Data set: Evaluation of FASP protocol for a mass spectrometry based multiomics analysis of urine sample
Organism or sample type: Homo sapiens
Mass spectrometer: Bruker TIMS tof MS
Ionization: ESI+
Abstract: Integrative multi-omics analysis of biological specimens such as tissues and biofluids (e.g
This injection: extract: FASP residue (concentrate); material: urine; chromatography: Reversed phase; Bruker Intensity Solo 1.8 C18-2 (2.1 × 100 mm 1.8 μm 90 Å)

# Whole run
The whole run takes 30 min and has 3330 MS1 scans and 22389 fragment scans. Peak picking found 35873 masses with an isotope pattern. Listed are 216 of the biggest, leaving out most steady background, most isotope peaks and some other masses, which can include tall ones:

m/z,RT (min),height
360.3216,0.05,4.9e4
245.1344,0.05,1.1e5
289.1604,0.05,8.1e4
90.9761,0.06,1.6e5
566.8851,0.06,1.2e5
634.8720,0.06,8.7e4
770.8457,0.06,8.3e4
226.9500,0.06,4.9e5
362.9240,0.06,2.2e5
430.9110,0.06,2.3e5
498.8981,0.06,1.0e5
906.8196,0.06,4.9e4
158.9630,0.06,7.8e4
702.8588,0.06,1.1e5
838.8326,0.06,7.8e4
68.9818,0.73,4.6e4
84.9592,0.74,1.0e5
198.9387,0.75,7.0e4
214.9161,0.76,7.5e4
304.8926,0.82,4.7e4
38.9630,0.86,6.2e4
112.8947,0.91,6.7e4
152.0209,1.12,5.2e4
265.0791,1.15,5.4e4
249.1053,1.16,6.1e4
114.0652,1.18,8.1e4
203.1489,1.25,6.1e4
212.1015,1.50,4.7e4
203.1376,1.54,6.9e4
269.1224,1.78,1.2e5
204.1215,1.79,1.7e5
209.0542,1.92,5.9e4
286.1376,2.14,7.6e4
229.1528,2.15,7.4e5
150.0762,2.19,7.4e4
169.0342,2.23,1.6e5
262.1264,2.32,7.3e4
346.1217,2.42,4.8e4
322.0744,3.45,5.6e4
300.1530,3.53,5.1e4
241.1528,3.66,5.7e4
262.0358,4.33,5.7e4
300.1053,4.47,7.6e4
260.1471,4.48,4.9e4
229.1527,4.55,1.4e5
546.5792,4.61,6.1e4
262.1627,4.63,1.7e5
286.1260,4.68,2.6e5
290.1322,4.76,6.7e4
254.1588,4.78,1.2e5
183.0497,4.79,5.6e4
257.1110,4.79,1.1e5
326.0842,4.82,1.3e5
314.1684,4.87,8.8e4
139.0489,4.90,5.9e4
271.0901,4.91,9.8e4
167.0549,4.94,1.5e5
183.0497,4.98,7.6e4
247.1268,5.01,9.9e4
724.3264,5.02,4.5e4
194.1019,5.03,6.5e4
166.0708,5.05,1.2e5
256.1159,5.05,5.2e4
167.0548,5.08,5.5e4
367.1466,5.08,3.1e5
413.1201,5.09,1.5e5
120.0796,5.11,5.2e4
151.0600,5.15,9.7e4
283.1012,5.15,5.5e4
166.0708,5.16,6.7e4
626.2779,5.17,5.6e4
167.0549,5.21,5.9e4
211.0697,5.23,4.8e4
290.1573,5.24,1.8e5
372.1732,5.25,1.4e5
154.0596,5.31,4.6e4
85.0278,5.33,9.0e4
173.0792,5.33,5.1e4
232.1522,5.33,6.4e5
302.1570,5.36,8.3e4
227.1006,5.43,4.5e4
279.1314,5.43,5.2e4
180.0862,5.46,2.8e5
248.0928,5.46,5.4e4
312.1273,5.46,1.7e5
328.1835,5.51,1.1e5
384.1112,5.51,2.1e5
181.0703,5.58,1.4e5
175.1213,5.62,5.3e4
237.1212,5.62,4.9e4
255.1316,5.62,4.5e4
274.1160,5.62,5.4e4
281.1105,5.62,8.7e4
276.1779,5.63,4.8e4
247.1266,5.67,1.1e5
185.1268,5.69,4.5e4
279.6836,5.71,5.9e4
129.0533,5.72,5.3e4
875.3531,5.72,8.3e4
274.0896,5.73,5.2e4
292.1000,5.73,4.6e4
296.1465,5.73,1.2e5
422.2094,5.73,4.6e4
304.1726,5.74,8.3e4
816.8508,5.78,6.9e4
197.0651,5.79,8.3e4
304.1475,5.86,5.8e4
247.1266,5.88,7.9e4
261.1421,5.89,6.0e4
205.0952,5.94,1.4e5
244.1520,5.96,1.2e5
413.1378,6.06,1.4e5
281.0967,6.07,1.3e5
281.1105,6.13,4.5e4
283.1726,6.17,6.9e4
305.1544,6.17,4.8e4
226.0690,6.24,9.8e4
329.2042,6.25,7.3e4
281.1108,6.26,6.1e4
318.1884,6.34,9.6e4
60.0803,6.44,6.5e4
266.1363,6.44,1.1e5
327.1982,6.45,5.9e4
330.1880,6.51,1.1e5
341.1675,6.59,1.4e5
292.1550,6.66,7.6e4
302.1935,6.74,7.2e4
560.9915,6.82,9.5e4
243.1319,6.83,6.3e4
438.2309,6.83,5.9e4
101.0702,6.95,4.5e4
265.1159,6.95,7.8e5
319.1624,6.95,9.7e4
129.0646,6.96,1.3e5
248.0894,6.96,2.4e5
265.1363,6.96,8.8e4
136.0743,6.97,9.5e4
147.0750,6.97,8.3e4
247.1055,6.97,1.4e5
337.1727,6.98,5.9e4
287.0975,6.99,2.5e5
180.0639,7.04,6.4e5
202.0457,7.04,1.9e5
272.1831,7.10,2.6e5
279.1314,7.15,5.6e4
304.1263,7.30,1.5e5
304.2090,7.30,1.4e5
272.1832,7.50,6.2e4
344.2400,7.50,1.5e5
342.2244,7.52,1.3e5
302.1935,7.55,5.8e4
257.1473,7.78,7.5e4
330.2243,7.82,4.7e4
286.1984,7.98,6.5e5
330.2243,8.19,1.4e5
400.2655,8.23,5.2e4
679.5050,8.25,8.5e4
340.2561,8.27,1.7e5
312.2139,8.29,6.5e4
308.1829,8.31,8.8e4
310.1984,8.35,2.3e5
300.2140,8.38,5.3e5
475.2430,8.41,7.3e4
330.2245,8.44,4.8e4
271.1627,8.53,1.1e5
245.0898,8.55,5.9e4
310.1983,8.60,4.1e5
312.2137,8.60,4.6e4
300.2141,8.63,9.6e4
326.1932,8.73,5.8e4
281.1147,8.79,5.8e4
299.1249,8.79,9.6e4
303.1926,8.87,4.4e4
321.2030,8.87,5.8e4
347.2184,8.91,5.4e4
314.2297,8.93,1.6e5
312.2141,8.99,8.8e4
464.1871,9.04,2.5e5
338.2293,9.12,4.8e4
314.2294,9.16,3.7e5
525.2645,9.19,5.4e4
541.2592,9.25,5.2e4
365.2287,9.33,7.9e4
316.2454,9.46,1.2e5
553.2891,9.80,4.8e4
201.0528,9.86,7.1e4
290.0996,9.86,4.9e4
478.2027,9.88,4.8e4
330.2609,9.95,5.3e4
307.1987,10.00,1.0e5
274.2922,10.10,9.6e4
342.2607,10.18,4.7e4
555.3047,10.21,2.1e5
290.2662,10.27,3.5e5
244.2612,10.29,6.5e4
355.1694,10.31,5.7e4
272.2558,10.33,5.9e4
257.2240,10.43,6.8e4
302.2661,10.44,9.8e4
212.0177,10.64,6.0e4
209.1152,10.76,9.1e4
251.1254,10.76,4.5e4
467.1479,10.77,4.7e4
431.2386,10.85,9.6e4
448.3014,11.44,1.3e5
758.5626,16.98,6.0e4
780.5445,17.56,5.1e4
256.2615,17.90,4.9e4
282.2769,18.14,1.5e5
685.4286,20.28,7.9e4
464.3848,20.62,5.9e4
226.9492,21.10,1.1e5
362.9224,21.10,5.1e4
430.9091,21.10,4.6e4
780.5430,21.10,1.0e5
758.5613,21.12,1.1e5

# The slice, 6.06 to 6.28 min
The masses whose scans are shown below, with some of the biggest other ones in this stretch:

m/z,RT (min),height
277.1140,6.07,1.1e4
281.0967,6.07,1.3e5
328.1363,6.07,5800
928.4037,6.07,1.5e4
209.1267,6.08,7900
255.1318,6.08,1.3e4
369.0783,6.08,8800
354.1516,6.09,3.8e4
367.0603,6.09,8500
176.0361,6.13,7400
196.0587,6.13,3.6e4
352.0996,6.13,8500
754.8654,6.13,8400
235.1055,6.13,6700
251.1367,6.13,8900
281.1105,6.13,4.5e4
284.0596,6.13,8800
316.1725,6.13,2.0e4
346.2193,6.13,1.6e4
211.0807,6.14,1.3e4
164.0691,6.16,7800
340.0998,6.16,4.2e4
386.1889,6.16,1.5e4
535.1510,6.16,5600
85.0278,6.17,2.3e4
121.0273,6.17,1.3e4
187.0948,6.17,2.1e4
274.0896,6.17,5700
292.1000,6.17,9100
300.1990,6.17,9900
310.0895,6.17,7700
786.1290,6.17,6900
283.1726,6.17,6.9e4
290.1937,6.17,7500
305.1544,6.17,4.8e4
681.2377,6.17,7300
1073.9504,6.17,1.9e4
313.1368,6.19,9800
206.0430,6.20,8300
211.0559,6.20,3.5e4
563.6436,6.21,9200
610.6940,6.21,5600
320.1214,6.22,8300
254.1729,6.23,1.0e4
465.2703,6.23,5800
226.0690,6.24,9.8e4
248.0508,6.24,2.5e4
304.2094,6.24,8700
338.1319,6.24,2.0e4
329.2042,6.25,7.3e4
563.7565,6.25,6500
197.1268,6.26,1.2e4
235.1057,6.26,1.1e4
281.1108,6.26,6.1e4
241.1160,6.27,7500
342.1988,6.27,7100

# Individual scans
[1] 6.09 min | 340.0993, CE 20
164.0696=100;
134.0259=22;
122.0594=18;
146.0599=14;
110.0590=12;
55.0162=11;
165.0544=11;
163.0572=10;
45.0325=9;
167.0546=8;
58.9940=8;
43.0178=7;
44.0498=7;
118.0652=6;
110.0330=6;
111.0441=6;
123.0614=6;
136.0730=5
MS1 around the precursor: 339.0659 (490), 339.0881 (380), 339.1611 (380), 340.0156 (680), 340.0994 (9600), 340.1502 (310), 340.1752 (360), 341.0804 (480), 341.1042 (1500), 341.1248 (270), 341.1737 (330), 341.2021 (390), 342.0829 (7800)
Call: Ion C15H18NO8+, likely [M+H]+ of C15H17NO8; structure open.
Structure candidates for C15H17NO8 [M+H]+, most likely first:
O=C1CCc2cc(OC3OC(C(=O)O)C(O)C(O)C3O)ccc2N1: 0.18
C=CC(=O)Nc1ccc(OC2OC(C(=O)O)C(O)C(O)C2O)cc1: 0.06
O=C1CCc2ccc(OC3OC(C(=O)O)C(O)C(O)C3O)cc2N1 (in silico): 0.03
none of these: 0.73
Peak assignments:
43.0178: C2H3O+
44.0498: C2H6N+
45.0325: C2H5O+
110.0590: C6H8NO+
111.0441: C6H7O2+
118.0652: C8H8N+
122.0594: C7H8NO+
146.0599: C9H8NO+
164.0696: C9H10NO2+
167.0546: C5H11O6+

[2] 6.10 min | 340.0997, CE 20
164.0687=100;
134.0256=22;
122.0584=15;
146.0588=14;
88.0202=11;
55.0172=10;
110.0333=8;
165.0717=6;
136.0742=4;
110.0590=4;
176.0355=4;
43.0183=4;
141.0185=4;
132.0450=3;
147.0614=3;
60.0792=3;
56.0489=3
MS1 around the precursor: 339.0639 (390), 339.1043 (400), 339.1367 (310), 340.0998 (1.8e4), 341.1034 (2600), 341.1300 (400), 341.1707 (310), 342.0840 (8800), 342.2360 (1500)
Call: Ion C15H18NO8+, likely [M+H]+ of C15H17NO8; structure open. Likely class: Organooxygen compounds.
Structure candidates for C15H17NO8 [M+H]+, most likely first:
O=C1CCc2cc(OC3OC(C(=O)O)C(O)C(O)C3O)ccc2N1: 0.18
C=CC(=O)Nc1ccc(OC2OC(C(=O)O)C(O)C(O)C2O)cc1: 0.06
O=C1CCc2ccc(OC3OC(C(=O)O)C(O)C(O)C3O)cc2N1 (in silico): 0.03
none of these: 0.73
Peak assignments:
55.0172: C3H3O+
122.0584: C7H8NO+
136.0742: C8H10NO+
146.0588: C9H8NO+
164.0687: C9H10NO2+

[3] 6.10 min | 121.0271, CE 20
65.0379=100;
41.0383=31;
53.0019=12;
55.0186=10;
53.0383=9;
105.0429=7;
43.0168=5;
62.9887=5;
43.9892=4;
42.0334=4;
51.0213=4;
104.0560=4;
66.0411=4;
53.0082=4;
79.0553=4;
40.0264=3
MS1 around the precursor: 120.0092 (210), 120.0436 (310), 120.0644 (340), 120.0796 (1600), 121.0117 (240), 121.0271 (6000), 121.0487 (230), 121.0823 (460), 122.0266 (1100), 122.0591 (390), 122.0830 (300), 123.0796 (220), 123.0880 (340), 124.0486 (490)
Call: Ion C7H5O2+, likely [M+H]+ of C7H4O2; structure open.
Structure candidates, most likely first:
cyclopenta[b]furan-4-one, O=C1C=Cc2occc21 as [M+H]+: 0.22
4-Hydroxybenzoic acid, O=C(O)c1ccc(O)cc1 as [M+H-H2O]+: 0.08
O=C1C=Cc2cocc21 as [M+H]+ (in silico): 0.05
bicyclo[4.1.0]hepta-1(6),3-diene-2,5-dione, O=C1C=CC(=O)C2=C1C2 as [M+H]+: 0.04
8-oxabicyclo[3.2.1]octa-1(7),3,5-trien-2-one, O=c1ccc2ccc1o2 as [M+H]+: 0.04
none of these: 0.57
Peak assignments:
53.0019: C3HO+ loss of C4H4O
65.0379: C5H5+ loss of C2O2

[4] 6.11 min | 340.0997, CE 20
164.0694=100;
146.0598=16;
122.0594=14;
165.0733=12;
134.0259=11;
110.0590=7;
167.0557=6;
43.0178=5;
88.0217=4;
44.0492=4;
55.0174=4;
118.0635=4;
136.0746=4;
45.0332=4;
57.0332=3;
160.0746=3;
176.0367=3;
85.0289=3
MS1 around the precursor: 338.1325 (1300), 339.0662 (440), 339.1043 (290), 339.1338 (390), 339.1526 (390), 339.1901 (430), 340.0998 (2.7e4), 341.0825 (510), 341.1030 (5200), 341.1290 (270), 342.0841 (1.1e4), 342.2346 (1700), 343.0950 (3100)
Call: Ion C15H18NO8+, likely [M+H]+ of C15H17NO8; structure open. Likely class: Organooxygen compounds.
Structure candidates for C15H17NO8 [M+H]+, most likely first:
O=C1CCc2cc(OC3OC(C(=O)O)C(O)C(O)C3O)ccc2N1: 0.18
C=CC(=O)Nc1ccc(OC2OC(C(=O)O)C(O)C(O)C2O)cc1: 0.06
O=C1CCc2ccc(OC3OC(C(=O)O)C(O)C(O)C3O)cc2N1 (in silico): 0.03
none of these: 0.73
Peak assignments:
43.0178: C2H3O+
110.0590: C6H8NO+
122.0594: C7H8NO+
146.0598: C9H8NO+
164.0694: C9H10NO2+

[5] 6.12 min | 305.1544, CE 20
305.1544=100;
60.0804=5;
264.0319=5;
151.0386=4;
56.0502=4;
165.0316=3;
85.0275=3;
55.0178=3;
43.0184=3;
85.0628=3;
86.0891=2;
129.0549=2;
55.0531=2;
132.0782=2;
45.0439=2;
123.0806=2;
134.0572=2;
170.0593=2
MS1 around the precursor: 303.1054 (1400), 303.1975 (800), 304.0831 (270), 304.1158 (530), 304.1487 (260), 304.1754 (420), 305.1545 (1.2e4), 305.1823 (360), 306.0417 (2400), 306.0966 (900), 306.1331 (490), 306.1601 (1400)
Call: Composition C12H26NaO7+; not identified further. This ion alone may not settle the call.

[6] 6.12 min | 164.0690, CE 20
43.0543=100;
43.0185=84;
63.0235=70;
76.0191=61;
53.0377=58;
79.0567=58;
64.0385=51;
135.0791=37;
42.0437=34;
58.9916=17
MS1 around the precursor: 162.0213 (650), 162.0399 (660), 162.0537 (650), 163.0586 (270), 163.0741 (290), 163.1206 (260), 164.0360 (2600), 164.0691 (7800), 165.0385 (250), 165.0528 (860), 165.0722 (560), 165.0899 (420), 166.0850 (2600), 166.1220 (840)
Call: Appears at about the same time as scan 1, which has this ion among its fragments, so it may be a piece formed before the scan. From this scan alone: Best ion formula, uncertain: C9H10NO2+. A better scan would help confirm this.
Peak assignments:
43.0185: C2H3O+
43.0543: C3H7+
53.0377: C4H5+
64.0385: CH6NO2+

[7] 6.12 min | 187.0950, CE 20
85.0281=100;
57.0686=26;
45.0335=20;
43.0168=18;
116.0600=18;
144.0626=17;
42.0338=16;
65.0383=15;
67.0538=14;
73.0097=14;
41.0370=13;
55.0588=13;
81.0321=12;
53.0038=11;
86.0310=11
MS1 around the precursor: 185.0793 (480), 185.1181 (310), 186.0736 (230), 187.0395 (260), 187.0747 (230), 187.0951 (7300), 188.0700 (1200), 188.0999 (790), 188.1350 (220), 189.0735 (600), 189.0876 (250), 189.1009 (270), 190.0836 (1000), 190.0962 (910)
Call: Best ion formula, uncertain: C9H15O4+.
Peak assignments:
43.0168: C2H3O+
45.0335: C2H5O+
57.0686: C4H9+
65.0383: C5H5+
67.0538: C5H7+
81.0321: C5H5O+
85.0281: C4H5O2+

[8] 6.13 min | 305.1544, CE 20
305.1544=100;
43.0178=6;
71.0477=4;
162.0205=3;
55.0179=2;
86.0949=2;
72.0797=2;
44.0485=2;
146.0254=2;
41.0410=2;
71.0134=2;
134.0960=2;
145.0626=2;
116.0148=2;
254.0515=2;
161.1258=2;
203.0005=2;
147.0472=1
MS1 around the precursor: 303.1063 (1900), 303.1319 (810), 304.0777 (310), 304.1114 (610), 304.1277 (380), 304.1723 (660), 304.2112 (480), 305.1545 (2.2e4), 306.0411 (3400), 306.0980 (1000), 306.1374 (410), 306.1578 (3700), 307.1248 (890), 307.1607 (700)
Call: By mass alone: 55.0179 C3H3O+, 43.0178 C2H3O+.

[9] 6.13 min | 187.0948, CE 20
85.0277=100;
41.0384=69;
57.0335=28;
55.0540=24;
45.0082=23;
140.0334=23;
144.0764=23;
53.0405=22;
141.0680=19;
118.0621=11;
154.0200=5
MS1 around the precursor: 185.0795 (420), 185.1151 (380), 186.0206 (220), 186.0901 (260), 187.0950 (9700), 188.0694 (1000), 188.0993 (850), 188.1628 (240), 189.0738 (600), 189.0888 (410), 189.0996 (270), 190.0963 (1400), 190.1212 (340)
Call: Best ion formula, uncertain: C9H15O4+.
Peak assignments:
41.0384: C3H5+
55.0540: C4H7+
57.0335: C3H5O+
85.0277: C4H5O2+

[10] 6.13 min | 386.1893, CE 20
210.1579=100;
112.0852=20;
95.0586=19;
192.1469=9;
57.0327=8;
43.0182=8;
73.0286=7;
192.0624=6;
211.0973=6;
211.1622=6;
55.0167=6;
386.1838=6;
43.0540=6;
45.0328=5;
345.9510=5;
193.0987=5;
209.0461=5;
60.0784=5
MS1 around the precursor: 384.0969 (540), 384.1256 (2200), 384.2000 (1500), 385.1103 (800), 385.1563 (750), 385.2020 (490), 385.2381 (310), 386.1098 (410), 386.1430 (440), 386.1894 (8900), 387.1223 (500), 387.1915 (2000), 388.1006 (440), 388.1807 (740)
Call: Ion C17H28N3O7+, likely [M+H]+ of C17H27N3O7; structure open. A better scan would help confirm this.
Structure candidates for C17H27N3O7 [M+H]+, most likely first:
CCCCCC(=O)NCCc1cncn1C1OC(C(=O)O)C(O)C(O)C1O (in silico): 0.15
none of these: 0.85
Peak assignments:
43.0182: C2H3O+
43.0540: C3H7+
45.0328: C2H5O+
55.0167: C3H3O+
57.0327: C3H5O+
73.0286: C3H5O2+
112.0852: C5H10N3+
210.1579: C11H20N3O+

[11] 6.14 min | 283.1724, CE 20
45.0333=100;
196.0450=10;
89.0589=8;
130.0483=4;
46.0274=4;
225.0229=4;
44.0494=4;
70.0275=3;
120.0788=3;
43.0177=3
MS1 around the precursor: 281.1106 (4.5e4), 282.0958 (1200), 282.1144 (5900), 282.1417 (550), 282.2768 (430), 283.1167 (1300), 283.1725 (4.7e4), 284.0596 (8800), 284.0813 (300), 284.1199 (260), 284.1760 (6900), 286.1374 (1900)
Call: Comes out with scan 5, and the two masses fit one molecule, C12H26O7, as [M+Na]+ there and [M+H]+ here. [M+H]+ of C12H26O7; best candidate, uncertain: Hexaethylene glycol, OCCOCCOCCOCCOCCOCCO. A better scan would help confirm this.
Structure candidates for C12H26O7 [M+H]+, most likely first:
Hexaethylene glycol, OCCOCCOCCOCCOCCOCCO: 0.68
none of these: 0.32
Peak assignments:
45.0333: C2H5O+
89.0589: C4H9O2+

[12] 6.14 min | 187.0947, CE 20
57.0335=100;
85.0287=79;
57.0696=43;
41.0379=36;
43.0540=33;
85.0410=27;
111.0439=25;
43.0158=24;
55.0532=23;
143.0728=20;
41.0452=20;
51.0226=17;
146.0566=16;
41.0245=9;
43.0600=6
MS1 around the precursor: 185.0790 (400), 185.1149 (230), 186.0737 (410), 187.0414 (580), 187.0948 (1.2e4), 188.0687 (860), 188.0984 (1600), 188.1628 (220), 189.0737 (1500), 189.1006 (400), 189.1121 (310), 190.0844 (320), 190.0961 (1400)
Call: Composition C9H15O4+; not identified further.
Peak assignments:
41.0379: C3H5+
43.0540: C3H7+
51.0226: C4H3+
55.0532: C4H7+
57.0335: C3H5O+
57.0696: C4H9+
85.0287: C4H5O2+
111.0439: C6H7O2+ loss of C3H8O2

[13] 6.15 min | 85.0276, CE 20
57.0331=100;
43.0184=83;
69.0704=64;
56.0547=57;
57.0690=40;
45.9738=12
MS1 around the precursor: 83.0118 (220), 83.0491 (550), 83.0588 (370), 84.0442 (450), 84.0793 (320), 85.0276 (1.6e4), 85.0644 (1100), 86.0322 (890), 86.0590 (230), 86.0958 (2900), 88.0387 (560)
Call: Comes out with scan 5, whose fragments include this mass, so it may be a piece formed before the scan. Going by this scan only: Composition C4H5O2+; not identified further.
Peak assignments:
43.0184: C2H3O+ loss of C2H2O
57.0331: C3H5O+ loss of CO

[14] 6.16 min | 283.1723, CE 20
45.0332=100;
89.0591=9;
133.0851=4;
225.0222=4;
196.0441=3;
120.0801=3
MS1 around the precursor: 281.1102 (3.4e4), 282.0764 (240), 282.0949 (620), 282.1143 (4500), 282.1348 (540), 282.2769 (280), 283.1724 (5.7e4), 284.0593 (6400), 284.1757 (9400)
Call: Elutes with scan 5, and together they fit one molecule, C12H26O7, as [M+Na]+ there and [M+H]+ here. Best structure, with high confidence: Hexaethylene glycol, OCCOCCOCCOCCOCCOCCO (C12H26O7, [M+H]+).
Structure candidates for C12H26O7 [M+H]+, most likely first:
Hexaethylene glycol, OCCOCCOCCOCCOCCOCCO: 0.92
none of these: 0.08
Peak assignments:
45.0332: C2H5O+
89.0591: C4H9O2+ (*CCOCCO)
133.0851: C6H13O3+ (*CCOCCOCCO)

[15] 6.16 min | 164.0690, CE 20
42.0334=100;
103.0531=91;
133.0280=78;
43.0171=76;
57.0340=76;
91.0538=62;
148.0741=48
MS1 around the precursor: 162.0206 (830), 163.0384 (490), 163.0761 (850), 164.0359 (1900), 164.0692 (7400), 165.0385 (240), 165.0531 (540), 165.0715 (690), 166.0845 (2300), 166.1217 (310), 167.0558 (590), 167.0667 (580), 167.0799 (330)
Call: Comes out with scan 1, which has this ion among its fragments, so it may be a piece broken off in the ion source. From this scan alone: Composition C9H10NO2+; not identified further. Possibly formed in the source.
Peak assignments:
42.0334: C2H4N+
43.0171: C2H3O+
57.0340: C3H5O+
91.0538: C7H7+ loss of C2H3NO2
103.0531: C8H7+ loss of CH3NO2
133.0280: C8H5O2+ loss of CH5N

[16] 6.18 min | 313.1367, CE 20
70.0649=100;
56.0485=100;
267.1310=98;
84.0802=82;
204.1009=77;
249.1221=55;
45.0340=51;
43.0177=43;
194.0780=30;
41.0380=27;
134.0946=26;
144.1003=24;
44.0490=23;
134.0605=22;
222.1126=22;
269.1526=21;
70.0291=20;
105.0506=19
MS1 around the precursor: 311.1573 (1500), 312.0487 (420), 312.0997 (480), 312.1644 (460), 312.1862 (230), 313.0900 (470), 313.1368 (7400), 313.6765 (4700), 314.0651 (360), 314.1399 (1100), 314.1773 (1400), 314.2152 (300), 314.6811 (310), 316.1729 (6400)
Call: Best ion formula, uncertain: C14H21N2O6+.
Peak assignments:
41.0380: C3H5+
43.0177: C2H3O+
44.0490: C2H6N+
45.0340: C2H5O+
56.0485: C3H6N+
70.0291: C3H4NO+
70.0649: C4H8N+
84.0802: C5H10N+
134.0946: C9H12N+
144.1003: C7H14NO2+
204.1009: C12H14NO2+
249.1221: C13H17N2O3+ loss of CH2O2 + H2O

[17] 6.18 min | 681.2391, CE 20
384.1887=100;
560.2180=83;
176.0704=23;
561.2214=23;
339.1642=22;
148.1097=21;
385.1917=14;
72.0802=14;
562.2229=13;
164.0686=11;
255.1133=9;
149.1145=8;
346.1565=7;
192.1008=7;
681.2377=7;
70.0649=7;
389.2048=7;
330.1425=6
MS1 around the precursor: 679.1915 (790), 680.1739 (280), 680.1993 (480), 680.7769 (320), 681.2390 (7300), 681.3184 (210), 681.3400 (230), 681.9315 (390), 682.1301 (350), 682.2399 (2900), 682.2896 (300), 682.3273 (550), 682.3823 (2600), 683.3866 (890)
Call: By mass alone: 72.0802 C4H10N+, 70.0649 C4H8N+.

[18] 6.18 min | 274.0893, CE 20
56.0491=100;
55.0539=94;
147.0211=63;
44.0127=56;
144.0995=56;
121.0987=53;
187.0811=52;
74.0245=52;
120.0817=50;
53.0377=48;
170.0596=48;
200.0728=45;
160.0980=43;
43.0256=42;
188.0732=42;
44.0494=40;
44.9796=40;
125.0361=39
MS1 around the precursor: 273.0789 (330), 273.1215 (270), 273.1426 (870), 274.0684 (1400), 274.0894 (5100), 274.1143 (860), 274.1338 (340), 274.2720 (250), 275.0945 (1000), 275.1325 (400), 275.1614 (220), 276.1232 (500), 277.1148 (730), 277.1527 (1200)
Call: Best ion formula, uncertain: C11H16NO7+. This ion alone may not settle the call.

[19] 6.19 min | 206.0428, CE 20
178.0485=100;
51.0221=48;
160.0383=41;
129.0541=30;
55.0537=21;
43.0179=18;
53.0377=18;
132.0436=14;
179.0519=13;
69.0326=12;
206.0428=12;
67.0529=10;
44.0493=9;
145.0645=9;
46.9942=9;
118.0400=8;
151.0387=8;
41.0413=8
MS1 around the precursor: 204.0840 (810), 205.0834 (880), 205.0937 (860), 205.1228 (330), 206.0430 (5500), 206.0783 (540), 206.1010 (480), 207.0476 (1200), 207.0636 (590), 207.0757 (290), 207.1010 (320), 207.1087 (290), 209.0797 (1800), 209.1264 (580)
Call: Ion C10H8NO4+, likely [M+H]+ of C10H7NO4; structure open.
Structure candidates for C10H7NO4 [M+H]+, most likely first:
xanthurenic acid, O=C(O)c1cc(O)c2cccc(O)c2n1: 0.45
6-hydroxykynurenic acid, O=C(O)c1cc(=O)c2cc(O)ccc2[nH]1: 0.05
none of these: 0.50
Peak assignments:
43.0179: C2H3O+
51.0221: C4H3+
53.0377: C4H5+
69.0326: C4H5O+
132.0436: C8H6NO+ loss of C2H2O3
151.0387: C8H7O3+ loss of C2HNO
160.0383: C9H6NO2+ loss of CH2O2
178.0485: C9H8NO3+ loss of CO
206.0428: C10H8NO4+ (precursor)

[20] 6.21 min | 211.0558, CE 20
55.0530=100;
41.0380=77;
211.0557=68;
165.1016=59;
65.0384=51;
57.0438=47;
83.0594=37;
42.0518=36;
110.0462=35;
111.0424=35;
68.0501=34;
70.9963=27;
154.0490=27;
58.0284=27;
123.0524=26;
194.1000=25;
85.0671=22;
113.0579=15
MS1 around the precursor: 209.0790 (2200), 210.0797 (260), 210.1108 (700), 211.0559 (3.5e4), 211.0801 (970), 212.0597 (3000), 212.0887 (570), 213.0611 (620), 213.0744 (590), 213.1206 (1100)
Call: By mass alone: 65.0384 C5H5+, 41.0380 C3H5+.

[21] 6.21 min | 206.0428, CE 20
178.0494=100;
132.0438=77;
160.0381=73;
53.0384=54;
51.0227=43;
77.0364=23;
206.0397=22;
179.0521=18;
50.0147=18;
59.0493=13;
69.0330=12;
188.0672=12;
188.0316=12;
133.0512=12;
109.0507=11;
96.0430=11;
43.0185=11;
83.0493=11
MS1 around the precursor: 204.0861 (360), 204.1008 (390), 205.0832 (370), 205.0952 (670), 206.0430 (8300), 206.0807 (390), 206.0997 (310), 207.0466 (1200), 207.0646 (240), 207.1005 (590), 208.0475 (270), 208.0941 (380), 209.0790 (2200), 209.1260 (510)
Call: Ion C10H8NO4+, likely [M+H]+ of C10H7NO4; structure open.
Structure candidates for C10H7NO4 [M+H]+, most likely first:
xanthurenic acid, O=C(O)c1cc(O)c2cccc(O)c2n1: 0.12
none of these: 0.88
Peak assignments:
43.0185: C2H3O+
50.0147: C4H2+•
51.0227: C4H3+
53.0384: C4H5+
69.0330: C4H5O+
132.0438: C8H6NO+ loss of C2H2O3
133.0512: C8H7NO+•
160.0381: C9H6NO2+ loss of CH2O2
178.0494: C9H8NO3+ loss of CO

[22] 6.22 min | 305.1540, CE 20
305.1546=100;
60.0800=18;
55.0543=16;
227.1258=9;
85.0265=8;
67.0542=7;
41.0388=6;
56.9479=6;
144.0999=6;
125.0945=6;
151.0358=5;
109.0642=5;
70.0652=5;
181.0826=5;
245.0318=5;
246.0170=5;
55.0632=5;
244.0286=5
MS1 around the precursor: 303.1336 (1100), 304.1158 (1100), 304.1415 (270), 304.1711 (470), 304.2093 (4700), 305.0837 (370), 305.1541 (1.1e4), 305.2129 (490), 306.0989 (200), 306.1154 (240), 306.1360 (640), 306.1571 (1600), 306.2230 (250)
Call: Appears at about the same time as scan 14, and together they fit one molecule, C12H26O7, as [M+H]+ there and [M+Na]+ here. Going by this scan only: By mass alone: 109.0642 C7H9O+, 67.0542 C5H7+, 60.0800 C3H10N+, 55.0543 C4H7+.

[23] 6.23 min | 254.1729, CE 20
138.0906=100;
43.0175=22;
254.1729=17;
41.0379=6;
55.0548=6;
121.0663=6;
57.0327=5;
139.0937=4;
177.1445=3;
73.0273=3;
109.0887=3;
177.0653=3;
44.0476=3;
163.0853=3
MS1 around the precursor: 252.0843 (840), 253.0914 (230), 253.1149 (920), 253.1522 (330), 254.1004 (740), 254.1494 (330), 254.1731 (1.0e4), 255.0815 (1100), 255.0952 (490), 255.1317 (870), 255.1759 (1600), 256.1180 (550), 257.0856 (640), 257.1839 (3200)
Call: Best ion formula, uncertain: C14H24NO3+.
Peak assignments:
41.0379: C3H5+
43.0175: C2H3O+
55.0548: C4H7+
57.0327: C3H5O+
138.0906: C8H12NO+
254.1729: C14H24NO3+ (precursor)

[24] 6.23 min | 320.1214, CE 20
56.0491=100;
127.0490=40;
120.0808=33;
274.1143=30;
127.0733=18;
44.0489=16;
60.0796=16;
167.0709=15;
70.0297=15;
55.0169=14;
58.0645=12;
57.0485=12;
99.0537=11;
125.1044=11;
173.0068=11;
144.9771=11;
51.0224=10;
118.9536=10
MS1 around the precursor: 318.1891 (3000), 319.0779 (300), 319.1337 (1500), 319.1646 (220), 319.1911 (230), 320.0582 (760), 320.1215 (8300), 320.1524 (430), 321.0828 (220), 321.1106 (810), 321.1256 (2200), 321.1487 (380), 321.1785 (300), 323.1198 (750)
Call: Best ion formula, uncertain: C15H18N3O5+. This ion alone may not settle the call.
Peak assignments:
44.0489: C2H6N+
51.0224: C4H3+
55.0169: C3H3O+
56.0491: C3H6N+
58.0645: C3H8N+
60.0796: C3H10N+
99.0537: C4H7N2O+
120.0808: C8H10N+
127.0490: C5H7N2O2+
167.0709: C12H9N+•

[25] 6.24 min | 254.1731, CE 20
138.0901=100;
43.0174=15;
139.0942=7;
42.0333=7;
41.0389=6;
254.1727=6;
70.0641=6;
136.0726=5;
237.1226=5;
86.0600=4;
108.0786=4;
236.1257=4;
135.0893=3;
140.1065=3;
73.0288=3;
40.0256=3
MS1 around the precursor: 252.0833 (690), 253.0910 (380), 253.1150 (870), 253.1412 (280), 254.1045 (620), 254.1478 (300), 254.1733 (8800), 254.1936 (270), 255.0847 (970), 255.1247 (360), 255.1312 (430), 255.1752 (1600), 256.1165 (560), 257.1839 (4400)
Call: Best ion formula, uncertain: C14H24NO3+. A better scan would help confirm this.
Peak assignments:
41.0389: C3H5+
42.0333: C2H4N+
43.0174: C2H3O+
70.0641: C4H8N+
138.0901: C8H12NO+
254.1727: C14H24NO3+ (precursor)

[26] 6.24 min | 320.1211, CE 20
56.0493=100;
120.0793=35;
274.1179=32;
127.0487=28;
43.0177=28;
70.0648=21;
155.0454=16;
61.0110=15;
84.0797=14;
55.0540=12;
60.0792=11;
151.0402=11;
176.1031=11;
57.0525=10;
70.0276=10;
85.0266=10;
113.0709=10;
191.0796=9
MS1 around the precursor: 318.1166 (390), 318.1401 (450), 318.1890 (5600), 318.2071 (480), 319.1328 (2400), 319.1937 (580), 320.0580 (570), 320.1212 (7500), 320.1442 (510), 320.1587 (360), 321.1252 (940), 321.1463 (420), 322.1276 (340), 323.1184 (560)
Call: Best ion formula, uncertain: C15H18N3O5+.
Peak assignments:
43.0177: C2H3O+
55.0540: C4H7+
56.0493: C3H6N+
70.0276: C3H4NO+
70.0648: C4H8N+
84.0797: C5H10N+
113.0709: C5H9N2O+
120.0793: C8H10N+
127.0487: C5H7N2O2+
191.0796: C10H11N2O2+

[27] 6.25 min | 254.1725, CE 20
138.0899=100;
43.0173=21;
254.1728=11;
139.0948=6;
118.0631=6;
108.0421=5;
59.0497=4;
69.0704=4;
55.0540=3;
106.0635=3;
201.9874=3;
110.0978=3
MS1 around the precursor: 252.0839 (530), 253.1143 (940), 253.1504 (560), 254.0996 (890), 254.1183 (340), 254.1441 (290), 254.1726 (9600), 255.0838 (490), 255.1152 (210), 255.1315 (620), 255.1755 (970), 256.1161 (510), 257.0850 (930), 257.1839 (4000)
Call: Best ion formula, uncertain: C14H24NO3+.
Peak assignments:
43.0173: C2H3O+
138.0899: C8H12NO+
254.1728: C14H24NO3+ (precursor)

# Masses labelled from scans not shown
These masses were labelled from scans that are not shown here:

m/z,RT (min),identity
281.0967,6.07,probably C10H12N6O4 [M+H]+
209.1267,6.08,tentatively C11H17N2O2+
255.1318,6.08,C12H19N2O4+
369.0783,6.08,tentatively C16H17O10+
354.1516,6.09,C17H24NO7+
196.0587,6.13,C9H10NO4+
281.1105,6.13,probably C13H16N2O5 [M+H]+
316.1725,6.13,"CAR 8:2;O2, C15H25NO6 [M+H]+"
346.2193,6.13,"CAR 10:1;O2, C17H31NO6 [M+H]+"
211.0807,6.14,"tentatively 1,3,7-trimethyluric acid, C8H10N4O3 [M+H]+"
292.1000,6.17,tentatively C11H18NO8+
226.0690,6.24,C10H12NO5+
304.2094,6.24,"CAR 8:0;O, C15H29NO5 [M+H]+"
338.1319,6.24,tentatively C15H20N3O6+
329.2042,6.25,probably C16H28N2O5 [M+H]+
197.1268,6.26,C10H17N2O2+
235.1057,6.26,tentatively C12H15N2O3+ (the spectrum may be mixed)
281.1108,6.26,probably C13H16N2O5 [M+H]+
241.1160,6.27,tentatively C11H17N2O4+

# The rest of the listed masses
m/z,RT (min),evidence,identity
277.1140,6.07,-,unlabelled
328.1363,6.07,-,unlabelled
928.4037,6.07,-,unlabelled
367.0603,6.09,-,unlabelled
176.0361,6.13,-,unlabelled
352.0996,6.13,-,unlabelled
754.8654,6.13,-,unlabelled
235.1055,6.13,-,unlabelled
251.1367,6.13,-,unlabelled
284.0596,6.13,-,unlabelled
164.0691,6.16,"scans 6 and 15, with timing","C9H10NO2+, probably an in-source fragment of the molecule that gives 340.0998 (C15H17NO8)"
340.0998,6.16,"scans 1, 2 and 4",probably C15H17NO8 [M+H]+
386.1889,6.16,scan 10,probably C17H27N3O7 [M+H]+
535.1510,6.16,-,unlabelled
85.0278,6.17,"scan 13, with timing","C4H5O2+, probably an in-source fragment of the molecule that gives 187.0948 (tentatively C9H15O4+)"
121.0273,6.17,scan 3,probably C7H4O2 [M+H]+
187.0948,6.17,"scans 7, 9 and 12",tentatively C9H15O4+
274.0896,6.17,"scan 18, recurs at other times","tentatively C11H16NO7+ (perhaps background, or a peak's tail)"
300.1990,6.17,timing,"probably [M+NH4]+ of the molecule that gives 283.1726 (Hexaethylene glycol), usually a lab contaminant"
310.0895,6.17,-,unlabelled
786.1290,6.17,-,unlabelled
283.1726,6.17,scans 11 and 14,"Hexaethylene glycol, C12H26O7 [M+H]+, usually a lab contaminant"
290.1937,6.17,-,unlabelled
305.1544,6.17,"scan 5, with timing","probably [M+Na]+ of the molecule that gives 283.1726 (Hexaethylene glycol), usually a lab contaminant"
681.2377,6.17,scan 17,unlabelled
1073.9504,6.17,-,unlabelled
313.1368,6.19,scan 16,tentatively C14H21N2O6+
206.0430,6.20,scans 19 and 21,probably C10H7NO4 [M+H]+
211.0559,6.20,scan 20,unlabelled
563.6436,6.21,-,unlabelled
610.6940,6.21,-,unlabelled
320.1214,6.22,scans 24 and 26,tentatively C15H18N3O5+
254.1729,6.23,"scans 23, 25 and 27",tentatively C14H24NO3+
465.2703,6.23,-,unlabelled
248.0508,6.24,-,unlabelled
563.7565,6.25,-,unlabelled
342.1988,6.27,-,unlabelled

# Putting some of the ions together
- At 6.16 min, 2 masses probably come from one molecule, C15H17NO8: 340.0998 [M+H]+ and 164.0691 fragment.
- At 6.17 min, 3 masses probably come from one molecule, Hexaethylene glycol (C12H26O7), usually a lab contaminant: 283.1726 [M+H]+, 305.1544 [M+Na]+ and 300.1990 [M+NH4]+.